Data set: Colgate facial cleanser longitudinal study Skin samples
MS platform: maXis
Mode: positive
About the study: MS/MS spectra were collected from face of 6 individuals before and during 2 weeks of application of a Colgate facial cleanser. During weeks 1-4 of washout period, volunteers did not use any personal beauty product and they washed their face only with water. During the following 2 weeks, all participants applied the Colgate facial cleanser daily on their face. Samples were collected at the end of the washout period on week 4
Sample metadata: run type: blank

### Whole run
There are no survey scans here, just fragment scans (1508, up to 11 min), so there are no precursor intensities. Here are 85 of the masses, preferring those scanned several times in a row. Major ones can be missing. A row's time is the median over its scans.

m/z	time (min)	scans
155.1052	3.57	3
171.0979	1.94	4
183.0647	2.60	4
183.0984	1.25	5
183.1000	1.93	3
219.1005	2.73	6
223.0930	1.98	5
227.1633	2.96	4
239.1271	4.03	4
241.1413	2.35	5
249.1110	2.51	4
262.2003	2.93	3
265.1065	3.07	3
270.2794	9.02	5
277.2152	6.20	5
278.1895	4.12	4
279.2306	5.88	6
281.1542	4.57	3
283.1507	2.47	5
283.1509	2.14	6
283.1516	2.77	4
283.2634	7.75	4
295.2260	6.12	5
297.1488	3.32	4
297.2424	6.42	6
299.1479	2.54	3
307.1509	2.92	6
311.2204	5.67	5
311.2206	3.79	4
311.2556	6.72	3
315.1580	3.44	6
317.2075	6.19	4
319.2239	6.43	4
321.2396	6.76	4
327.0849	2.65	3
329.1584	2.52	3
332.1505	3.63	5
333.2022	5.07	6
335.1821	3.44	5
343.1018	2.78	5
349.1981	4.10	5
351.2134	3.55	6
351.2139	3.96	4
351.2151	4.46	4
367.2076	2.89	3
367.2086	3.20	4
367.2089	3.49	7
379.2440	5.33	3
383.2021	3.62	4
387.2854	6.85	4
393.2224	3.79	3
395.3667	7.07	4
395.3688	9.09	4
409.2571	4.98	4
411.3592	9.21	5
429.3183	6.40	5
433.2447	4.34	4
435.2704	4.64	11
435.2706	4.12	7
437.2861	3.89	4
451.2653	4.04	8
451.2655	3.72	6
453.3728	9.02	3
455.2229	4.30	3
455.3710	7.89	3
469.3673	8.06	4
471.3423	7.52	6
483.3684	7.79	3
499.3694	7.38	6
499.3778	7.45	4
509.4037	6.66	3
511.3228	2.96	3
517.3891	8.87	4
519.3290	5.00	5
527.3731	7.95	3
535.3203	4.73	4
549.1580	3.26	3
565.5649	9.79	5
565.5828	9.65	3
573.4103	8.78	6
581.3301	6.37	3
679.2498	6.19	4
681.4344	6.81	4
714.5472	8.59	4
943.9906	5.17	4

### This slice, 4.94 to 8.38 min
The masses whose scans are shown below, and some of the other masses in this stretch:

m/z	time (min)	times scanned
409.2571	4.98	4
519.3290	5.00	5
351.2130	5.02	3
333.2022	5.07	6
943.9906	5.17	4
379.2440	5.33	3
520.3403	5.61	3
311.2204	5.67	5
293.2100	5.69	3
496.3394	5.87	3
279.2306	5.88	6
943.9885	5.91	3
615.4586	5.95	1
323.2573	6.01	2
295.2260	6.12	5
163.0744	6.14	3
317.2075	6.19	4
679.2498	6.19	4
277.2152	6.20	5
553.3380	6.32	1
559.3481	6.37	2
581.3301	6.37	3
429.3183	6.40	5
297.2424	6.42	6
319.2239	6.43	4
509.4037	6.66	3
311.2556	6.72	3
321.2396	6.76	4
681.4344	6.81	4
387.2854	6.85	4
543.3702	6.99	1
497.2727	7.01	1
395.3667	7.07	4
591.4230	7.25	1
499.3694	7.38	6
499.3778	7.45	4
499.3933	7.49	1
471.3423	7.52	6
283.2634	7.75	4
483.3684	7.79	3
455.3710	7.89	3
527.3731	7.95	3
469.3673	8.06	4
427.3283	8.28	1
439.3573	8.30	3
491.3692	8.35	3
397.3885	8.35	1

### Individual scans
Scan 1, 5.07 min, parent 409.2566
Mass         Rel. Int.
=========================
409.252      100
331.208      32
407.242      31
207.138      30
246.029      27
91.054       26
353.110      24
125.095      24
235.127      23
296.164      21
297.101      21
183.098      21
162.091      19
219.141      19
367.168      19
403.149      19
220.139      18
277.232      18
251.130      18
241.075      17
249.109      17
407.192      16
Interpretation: Mass differences fit C6H6 to 331.208. Small ions: 91.054 C7H7+.

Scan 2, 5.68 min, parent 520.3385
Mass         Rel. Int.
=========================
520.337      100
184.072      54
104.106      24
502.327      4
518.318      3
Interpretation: LPC 18:2, C26H50NO7P, [M+H]+; lysophosphatidylcholine by its class-specific fragments. Double-bond position and branching are not determined.

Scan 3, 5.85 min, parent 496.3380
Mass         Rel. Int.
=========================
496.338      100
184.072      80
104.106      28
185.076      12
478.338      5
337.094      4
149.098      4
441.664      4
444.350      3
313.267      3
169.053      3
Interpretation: lysophosphatidylcholine; LPC 16:0; C24H50NO7P; [M+H]+.

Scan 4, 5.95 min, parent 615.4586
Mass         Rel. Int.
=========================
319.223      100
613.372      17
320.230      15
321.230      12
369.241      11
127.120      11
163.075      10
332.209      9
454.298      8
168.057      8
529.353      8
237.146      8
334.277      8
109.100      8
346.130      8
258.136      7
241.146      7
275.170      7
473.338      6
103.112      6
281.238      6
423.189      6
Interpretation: The ion is C36H64NaO6+. This scan alone may not settle the call.

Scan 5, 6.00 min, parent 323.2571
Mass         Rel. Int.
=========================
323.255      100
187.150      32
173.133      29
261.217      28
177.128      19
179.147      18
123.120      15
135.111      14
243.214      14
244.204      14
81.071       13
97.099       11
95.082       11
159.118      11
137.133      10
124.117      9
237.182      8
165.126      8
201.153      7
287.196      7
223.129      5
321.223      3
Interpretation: Ion C20H35O3+, likely [M+H]+ of C20H34O3; structure open.

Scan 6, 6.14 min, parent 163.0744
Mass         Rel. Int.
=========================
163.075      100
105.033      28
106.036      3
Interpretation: The ion is C10H11O2+. Possibly formed in the source.

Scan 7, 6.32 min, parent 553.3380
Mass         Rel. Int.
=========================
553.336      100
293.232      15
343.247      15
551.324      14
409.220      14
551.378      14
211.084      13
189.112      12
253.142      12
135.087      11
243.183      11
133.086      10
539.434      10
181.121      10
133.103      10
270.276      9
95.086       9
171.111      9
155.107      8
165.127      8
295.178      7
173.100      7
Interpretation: Small ions: 155.107 C9H15O2+, 95.086 C7H11+.

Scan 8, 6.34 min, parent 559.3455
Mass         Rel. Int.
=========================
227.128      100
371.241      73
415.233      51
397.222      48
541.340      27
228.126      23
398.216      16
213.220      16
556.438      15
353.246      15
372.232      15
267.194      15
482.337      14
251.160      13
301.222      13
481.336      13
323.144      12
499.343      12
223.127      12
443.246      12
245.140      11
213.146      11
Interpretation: Tentative composition C29H51O10+.

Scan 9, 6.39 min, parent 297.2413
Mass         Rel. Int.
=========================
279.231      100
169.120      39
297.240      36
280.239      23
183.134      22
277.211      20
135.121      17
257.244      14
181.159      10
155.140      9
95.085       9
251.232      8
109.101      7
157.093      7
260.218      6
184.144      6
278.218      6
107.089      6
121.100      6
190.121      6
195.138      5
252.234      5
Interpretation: The ion is C18H33O3+. Likely class: Fatty Acyls.

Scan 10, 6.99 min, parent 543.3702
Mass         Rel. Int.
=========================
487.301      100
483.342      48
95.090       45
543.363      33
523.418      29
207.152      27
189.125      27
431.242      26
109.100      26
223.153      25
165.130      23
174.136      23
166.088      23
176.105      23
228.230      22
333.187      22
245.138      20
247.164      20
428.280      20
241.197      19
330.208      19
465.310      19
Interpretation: Tentative composition C33H51O6+. This scan alone may not settle the call. Some main peaks are unassigned, so the spectrum may be mixed.

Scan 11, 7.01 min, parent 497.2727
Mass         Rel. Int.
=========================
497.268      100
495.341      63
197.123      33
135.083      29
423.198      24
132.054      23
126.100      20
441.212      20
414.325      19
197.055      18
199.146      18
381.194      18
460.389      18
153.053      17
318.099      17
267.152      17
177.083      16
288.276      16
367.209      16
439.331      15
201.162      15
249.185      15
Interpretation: Mass differences fit C4H8 to 441.212.

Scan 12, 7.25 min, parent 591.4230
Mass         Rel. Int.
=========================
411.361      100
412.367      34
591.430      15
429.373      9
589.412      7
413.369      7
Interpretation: Ion C35H59O7+, likely [M+H]+ of C35H58O7; structure open.
Possible structures for C35H58O7 [M+H]+ (probability): 0.47 CCC(CCC(C)C1CCC2C3C(=O)C=C4CC(OC5OC(CO)C(O)C(O)C5O)CCC4(C)C3CCC12C)C(C)C | 0.53 none of these

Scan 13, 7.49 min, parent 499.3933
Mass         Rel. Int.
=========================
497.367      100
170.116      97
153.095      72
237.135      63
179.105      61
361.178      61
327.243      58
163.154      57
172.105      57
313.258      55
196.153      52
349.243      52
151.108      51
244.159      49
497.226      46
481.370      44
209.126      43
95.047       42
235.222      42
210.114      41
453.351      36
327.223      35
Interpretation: Mass differences fit C2H6O to 453.351. Small ions: 163.154 C6H19N4O+.

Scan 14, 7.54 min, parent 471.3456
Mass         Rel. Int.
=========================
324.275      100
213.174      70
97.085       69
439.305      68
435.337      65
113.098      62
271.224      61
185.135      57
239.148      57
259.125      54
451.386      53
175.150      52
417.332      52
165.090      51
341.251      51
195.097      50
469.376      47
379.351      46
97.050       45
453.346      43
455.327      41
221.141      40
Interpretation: The ion is C30H47O4+. This scan alone may not settle the call.

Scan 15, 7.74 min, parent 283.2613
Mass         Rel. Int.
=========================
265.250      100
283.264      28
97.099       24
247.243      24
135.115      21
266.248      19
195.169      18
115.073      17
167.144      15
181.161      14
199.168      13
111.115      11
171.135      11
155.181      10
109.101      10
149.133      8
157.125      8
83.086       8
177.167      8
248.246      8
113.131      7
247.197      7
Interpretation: The ion is C18H35O2+.

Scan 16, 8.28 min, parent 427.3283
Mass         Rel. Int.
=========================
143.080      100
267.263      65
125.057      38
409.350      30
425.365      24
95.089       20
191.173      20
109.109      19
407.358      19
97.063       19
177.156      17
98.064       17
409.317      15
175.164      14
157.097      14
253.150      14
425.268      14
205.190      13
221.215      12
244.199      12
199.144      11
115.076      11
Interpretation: Mass differences fit H2O to 409.317. Small ions: 115.076 C6H11O2+.

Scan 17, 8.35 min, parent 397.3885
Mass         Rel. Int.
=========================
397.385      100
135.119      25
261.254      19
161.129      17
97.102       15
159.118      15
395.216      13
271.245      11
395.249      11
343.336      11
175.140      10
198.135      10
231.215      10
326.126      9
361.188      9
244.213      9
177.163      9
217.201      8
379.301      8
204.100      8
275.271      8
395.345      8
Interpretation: Small ions: 97.102 C7H13+.

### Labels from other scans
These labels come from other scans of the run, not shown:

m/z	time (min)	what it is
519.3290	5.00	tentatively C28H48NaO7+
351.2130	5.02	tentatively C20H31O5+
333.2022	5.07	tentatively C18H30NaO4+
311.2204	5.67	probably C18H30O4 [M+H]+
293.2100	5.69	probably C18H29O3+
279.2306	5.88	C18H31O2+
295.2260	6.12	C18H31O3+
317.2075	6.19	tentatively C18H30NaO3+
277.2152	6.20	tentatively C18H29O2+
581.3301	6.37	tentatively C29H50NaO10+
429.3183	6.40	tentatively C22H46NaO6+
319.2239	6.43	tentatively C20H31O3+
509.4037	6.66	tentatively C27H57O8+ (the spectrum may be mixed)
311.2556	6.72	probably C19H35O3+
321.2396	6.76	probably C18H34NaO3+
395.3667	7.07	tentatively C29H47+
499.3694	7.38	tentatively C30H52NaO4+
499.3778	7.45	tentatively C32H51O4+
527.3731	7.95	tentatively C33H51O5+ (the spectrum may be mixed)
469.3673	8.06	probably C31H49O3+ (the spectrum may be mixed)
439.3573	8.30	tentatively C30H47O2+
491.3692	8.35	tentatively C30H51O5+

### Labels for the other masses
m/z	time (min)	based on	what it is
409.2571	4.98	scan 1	unlabelled
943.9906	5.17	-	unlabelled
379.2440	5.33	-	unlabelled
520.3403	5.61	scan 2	LPC 18:2, C26H50NO7P [M+H]+
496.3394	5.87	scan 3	LPC 16:0, C24H50NO7P [M+H]+
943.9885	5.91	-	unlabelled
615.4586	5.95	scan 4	probably C36H64NaO6+
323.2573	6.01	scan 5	probably C20H34O3 [M+H]+
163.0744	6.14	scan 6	C10H11O2+
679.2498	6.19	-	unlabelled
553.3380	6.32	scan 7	unlabelled
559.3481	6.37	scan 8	tentatively C29H51O10+
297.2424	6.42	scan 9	C18H33O3+
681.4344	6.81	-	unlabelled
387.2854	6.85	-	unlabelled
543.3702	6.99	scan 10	tentatively C33H51O6+ (the spectrum may be mixed)
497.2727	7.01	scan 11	unlabelled
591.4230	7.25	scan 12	probably C35H58O7 [M+H]+
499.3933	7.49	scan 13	unlabelled
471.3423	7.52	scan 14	probably C30H47O4+
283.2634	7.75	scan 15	C18H35O2+
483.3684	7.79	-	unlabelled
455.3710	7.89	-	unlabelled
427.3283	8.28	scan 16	unlabelled
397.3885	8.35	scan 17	unlabelled